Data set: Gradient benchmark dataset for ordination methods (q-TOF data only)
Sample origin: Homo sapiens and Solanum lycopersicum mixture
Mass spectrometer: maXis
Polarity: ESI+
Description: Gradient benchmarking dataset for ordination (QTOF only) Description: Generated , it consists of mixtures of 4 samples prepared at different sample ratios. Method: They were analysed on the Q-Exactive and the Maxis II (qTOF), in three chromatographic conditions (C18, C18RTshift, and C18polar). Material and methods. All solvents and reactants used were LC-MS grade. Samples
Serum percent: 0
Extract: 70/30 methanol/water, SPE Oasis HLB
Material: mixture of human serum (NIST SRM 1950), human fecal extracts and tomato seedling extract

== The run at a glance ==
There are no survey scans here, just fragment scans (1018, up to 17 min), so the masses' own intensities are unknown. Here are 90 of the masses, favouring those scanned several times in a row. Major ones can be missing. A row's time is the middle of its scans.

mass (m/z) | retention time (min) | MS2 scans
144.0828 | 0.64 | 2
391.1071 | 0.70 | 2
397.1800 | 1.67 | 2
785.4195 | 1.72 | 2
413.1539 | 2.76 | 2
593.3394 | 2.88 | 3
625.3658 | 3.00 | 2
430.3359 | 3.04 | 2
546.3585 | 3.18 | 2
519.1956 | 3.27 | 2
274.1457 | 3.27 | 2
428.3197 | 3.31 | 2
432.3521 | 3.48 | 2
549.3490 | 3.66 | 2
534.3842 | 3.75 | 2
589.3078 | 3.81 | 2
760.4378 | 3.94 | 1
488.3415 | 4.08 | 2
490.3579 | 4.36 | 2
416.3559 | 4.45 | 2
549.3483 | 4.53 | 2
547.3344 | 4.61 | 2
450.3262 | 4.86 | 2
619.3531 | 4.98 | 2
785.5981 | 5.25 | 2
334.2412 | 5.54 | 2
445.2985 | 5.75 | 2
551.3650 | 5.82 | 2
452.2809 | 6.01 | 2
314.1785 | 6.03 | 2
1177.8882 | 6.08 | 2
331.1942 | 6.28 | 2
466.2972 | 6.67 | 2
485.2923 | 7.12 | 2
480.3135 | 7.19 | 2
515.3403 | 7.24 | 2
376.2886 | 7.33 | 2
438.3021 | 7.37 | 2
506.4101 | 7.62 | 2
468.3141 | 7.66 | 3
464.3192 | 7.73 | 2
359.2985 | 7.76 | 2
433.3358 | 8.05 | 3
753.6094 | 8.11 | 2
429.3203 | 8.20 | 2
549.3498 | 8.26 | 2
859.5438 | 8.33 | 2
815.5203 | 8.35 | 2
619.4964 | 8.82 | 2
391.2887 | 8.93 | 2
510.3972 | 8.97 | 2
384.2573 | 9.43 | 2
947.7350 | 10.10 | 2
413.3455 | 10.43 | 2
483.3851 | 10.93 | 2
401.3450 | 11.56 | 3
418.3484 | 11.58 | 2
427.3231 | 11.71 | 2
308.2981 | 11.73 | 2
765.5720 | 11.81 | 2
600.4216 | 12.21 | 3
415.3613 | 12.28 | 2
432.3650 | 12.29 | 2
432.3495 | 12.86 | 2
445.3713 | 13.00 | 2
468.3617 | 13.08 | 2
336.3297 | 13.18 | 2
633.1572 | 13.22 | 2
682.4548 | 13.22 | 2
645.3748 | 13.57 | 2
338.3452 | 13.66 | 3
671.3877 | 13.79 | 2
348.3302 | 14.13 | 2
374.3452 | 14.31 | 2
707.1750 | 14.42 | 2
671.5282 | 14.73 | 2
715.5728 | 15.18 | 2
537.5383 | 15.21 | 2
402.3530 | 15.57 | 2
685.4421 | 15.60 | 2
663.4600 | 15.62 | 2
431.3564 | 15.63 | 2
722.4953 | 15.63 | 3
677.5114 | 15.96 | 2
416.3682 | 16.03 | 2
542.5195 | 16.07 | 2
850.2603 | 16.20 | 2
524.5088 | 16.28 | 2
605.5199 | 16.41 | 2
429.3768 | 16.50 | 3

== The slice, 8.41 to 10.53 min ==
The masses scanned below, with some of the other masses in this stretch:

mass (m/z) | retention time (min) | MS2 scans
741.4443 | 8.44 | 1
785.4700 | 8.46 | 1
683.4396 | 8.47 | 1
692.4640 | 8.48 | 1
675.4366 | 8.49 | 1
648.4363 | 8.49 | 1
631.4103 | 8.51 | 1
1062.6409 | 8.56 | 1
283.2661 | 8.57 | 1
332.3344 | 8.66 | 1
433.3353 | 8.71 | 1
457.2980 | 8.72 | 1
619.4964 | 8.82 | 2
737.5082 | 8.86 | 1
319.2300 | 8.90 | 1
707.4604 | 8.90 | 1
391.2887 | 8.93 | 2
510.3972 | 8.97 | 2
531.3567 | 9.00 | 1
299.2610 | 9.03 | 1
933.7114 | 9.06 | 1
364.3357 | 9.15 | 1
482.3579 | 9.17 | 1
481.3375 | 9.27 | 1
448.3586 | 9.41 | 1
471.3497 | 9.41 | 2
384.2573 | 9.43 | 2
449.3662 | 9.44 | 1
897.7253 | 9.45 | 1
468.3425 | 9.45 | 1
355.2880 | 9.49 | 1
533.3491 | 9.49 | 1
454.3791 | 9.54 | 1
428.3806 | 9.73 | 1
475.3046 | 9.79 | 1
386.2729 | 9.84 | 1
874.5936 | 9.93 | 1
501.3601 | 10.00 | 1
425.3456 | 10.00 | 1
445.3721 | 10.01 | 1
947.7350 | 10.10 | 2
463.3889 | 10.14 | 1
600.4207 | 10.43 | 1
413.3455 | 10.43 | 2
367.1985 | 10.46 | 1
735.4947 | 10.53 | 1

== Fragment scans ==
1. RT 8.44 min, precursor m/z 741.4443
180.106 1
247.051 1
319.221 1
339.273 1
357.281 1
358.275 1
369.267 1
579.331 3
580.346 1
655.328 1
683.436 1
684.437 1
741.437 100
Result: Tentative composition C37H66NaO13+. This ion alone may not settle the call.

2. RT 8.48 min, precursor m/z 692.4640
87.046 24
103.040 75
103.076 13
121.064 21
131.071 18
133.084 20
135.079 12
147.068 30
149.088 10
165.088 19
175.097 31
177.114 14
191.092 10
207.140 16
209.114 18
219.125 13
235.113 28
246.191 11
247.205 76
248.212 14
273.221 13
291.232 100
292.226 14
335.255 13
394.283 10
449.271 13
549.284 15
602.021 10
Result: Composition C35H66NO12+; not identified further. A better scan would help confirm this. (p = 0.97).
Assigned peaks: 103.040 = C4H7O3+ | 103.076 = C5H11O2+ | 121.064 = C8H9O+ | 131.071 = C6H11O3+ | 175.097 = C8H15O4+ | 191.092 = C8H15O5+ | 219.125 = C13H17NO2+• | 235.113 = C17H15O+ | 273.221 = C19H29O+ | 291.232 = C19H31O2+

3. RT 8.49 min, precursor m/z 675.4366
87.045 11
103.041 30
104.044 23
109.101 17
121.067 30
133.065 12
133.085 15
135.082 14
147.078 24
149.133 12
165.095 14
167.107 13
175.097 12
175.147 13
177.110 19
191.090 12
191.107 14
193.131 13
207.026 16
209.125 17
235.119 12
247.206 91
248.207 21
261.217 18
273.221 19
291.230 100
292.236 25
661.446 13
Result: Tentative composition C35H63O12+. This ion alone may not settle the call.

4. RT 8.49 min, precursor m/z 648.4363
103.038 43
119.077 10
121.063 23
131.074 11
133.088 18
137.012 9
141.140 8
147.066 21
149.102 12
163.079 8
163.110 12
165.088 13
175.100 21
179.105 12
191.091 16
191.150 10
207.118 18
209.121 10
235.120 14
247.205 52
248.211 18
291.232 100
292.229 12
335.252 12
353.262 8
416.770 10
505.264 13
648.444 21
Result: Composition C33H62NO11+; not identified further. A better scan would help confirm this. (p = 0.96).
Assigned peaks: 147.066 = C6H11O4+ | 175.100 = C11H13NO+• | 191.091 = C8H15O5+ | 207.118 = C16H15+ | 209.121 = C15H15N+• | 235.120 = C13H17NO3+• | 291.232 = C19H31O2+ | 292.229 = C18H30NO2+ | 505.264 = C24H41O11+

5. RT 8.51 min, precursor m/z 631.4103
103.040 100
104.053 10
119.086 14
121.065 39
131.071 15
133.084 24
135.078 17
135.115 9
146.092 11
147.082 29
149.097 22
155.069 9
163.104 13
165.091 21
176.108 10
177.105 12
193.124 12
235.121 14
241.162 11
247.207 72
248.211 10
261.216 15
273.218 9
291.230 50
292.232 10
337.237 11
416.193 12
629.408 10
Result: Tentative composition C33H59O11+. (p = 0.83).
Assigned peaks: 103.040 = C4H7O3+ | 119.086 = C9H11+ | 121.065 = C8H9O+ | 131.071 = C6H11O3+ | 149.097 = C10H13O+ | 165.091 = C10H13O2+ | 193.124 = C12H17O2+ | 247.207 = C17H27O+ | 337.237 = C20H33O4+

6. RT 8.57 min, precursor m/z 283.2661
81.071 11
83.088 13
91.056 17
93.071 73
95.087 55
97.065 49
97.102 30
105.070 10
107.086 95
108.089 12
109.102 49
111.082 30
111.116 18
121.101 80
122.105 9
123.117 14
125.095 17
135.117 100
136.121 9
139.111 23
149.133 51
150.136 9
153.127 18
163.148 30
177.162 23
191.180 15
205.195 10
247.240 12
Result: C18H35O2+; most likely C18H34O2 as [M+H]+. No structure assigned. (p = 0.87). Class: Fatty Acyls.
Assigned peaks: 93.071 = C7H9+ | 95.087 = C7H11+ | 97.065 = C6H9O+ | 97.102 = C7H13+ | 105.070 = C8H9+ | 107.086 = C8H11+ | 109.102 = C8H13+ | 111.082 = C7H11O+ | 111.116 = C8H15+ | 121.101 = C9H13+ | 123.117 = C9H15+ | 135.117 = C10H15+ | 139.111 = C9H15O+ | 149.133 = C11H17+ | 205.195 = C15H25+

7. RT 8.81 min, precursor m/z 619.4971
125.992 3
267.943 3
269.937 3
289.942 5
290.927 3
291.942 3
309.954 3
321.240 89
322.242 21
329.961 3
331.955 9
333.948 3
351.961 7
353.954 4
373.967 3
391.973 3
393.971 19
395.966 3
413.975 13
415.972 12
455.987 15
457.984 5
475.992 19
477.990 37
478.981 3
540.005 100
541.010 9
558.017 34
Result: Tentative composition C36H68NaO6+. A better scan would help confirm this. Some main peaks are unassigned, so the spectrum may be mixed.

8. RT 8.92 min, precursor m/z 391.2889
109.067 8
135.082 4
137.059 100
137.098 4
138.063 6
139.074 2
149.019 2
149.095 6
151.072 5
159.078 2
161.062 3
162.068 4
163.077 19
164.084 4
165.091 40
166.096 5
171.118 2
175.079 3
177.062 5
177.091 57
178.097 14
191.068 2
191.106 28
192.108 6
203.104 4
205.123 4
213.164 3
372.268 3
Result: C24H39O4+; most likely C24H38O4 as [M+H]+. No structure assigned. A better scan would help confirm this. (p = 0.75).
Assigned peaks: 135.082 = C9H11O+ | 137.059 = C8H9O2+ | 165.091 = C10H13O2+ | 177.091 = C11H13O2+

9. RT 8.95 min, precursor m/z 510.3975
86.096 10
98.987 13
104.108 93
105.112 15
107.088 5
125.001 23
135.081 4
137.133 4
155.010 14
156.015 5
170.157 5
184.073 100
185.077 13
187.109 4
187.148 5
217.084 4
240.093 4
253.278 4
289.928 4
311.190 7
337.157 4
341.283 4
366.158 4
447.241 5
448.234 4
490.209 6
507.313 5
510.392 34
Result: Likely the lipid LPC O-18:0 (C26H56NO6P, [M+H]+). (p = 0.73).
Assigned peaks: 86.096 = C5H12N+ | 104.108 = C5H14NO+ | 125.001 = C2H6O4P+ | 155.010 = C3H8O5P+ | 184.073 = C5H15NO4P+ | 187.148 = C14H19+ | 217.084 = C6H18O6P+ | 510.392 = C26H57NO6P+ (precursor)

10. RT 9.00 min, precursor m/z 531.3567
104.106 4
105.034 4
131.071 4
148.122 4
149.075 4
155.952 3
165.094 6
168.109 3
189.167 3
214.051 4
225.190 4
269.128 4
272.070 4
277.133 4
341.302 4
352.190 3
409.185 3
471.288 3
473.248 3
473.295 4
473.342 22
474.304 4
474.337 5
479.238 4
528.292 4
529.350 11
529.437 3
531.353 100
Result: Fragments with one fitting formula: 104.106 C5H14NO+.

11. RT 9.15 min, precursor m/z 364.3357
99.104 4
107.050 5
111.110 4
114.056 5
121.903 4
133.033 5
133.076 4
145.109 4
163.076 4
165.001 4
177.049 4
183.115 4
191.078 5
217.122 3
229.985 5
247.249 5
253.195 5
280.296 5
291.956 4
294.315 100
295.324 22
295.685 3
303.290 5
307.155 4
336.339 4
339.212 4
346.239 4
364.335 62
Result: Tentative composition C22H42N3O+. A better scan would help confirm this. (p = 0.88).
Assigned peaks: 107.050 = C7H7O+ | 294.315 = C20H40N+ loss of C2H2N2O

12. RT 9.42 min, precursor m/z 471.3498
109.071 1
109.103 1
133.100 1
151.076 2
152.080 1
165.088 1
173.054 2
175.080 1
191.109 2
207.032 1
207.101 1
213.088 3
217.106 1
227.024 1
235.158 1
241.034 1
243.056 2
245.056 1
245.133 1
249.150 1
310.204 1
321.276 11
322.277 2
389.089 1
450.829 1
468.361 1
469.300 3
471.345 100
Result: Tentative composition C28H48NaO4+. A better scan would help confirm this.

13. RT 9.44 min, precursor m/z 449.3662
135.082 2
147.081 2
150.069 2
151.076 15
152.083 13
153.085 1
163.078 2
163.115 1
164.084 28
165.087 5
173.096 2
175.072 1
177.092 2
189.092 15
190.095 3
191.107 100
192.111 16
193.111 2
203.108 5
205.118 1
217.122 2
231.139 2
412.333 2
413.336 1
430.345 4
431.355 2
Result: C28H49O4+; most likely C28H48O4 as [M+H]+. No structure assigned. (p = 0.78). Class: Prenol lipids.
Assigned peaks: 151.076 = C9H11O2+ | 152.083 = C9H12O2+• | 164.084 = C10H12O2+• | 189.092 = C12H13O2+ | 191.107 = C12H15O2+ | 203.108 = C13H15O2+

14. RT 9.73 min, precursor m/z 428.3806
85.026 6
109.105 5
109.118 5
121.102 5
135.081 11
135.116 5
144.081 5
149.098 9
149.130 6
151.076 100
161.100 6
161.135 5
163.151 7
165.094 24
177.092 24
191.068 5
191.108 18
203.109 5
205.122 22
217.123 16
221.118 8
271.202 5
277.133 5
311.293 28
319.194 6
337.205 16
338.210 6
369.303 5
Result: Fragments with one fitting formula: 144.081 C10H10N+, 135.081 C9H11O+.

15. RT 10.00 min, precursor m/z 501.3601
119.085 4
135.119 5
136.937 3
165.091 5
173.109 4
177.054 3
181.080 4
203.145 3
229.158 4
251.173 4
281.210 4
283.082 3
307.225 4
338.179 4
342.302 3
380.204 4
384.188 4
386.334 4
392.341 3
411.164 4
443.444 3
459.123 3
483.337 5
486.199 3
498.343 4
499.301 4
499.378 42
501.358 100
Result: Fragments with one fitting formula: 119.085 C9H11+.

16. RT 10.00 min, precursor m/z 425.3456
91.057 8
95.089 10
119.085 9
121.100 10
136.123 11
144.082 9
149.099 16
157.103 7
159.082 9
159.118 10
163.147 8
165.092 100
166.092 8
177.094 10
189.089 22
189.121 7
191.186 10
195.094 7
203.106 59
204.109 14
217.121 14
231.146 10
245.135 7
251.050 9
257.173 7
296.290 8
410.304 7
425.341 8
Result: C29H45O2+; most likely C29H44O2 as [M+H]+. No structure assigned.

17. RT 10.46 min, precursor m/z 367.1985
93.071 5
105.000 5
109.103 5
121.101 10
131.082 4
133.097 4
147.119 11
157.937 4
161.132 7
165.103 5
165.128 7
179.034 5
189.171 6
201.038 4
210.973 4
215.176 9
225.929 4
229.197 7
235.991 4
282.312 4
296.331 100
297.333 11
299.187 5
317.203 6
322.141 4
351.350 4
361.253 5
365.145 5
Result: Fragments with one fitting formula: 165.128 C11H17O+, 121.101 C9H13+.

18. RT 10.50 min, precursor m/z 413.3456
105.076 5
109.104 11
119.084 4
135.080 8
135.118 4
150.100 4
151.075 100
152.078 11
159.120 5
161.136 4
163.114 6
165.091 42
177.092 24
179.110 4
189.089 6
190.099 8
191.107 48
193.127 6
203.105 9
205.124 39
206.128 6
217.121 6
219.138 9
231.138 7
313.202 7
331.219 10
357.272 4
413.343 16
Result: Tentative composition C28H45O2+. A better scan would help confirm this. (p = 0.79).
Assigned peaks: 135.080 = C9H11O+ | 151.075 = C9H11O2+ | 165.091 = C10H13O2+ | 177.092 = C11H13O2+ | 191.107 = C12H15O2+ | 205.124 = C13H17O2+ | 219.138 = C14H19O2+ | 231.138 = C15H19O2+ | 413.343 = C28H45O2+ (precursor)
Ranked candidates for C28H44O2 [M+H]+: 16% CC(C)=CCCC(C)CCCC(C)=CCCC1(C)CCc2cc(O)c(C)c(C)c2O1 | 5% CC(=CCCC1(C)CCc2c(C)c(O)cc(C)c2O1)CCC=C(C)CCCC(C)C | 79% none of these

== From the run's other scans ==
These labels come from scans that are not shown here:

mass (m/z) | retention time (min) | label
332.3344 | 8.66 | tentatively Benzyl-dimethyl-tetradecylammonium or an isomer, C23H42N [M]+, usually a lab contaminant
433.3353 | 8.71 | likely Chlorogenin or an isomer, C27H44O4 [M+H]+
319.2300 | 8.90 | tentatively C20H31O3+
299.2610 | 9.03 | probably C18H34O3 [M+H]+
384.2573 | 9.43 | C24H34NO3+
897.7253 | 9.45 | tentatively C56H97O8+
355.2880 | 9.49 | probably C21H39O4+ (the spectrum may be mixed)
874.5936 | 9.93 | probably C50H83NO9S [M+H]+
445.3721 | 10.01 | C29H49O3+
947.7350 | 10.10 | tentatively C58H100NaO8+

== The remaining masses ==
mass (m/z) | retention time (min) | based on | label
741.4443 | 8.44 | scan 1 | tentatively C37H66NaO13+
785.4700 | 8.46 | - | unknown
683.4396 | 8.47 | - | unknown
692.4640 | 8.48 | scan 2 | probably C35H66NO12+
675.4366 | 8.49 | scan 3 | tentatively C35H63O12+
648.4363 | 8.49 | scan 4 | probably C33H62NO11+
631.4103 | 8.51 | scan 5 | tentatively C33H59O11+
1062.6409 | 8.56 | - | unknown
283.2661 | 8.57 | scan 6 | probably C18H34O2 [M+H]+
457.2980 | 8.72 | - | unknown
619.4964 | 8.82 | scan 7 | tentatively C36H68NaO6+ (the spectrum may be mixed)
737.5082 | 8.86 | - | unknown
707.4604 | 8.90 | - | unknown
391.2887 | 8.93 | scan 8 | probably C24H38O4 [M+H]+
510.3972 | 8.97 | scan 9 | likely LPC O-18:0, C26H56NO6P [M+H]+
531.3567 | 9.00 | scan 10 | unknown
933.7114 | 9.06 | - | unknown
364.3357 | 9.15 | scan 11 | tentatively C22H42N3O+
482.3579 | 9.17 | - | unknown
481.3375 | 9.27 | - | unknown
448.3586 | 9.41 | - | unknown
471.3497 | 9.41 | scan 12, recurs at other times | tentatively C28H48NaO4+ (perhaps background, or a peak's tail)
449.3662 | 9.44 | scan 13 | probably C28H48O4 [M+H]+
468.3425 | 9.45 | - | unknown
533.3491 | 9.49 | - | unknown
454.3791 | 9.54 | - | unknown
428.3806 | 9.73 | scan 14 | unknown
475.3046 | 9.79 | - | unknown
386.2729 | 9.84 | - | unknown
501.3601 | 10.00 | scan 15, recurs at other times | unknown (perhaps background, or a peak's tail)
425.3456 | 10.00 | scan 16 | probably C29H44O2 [M+H]+
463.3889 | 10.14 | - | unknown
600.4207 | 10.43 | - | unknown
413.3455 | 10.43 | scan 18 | tentatively C28H45O2+
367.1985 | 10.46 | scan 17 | unknown
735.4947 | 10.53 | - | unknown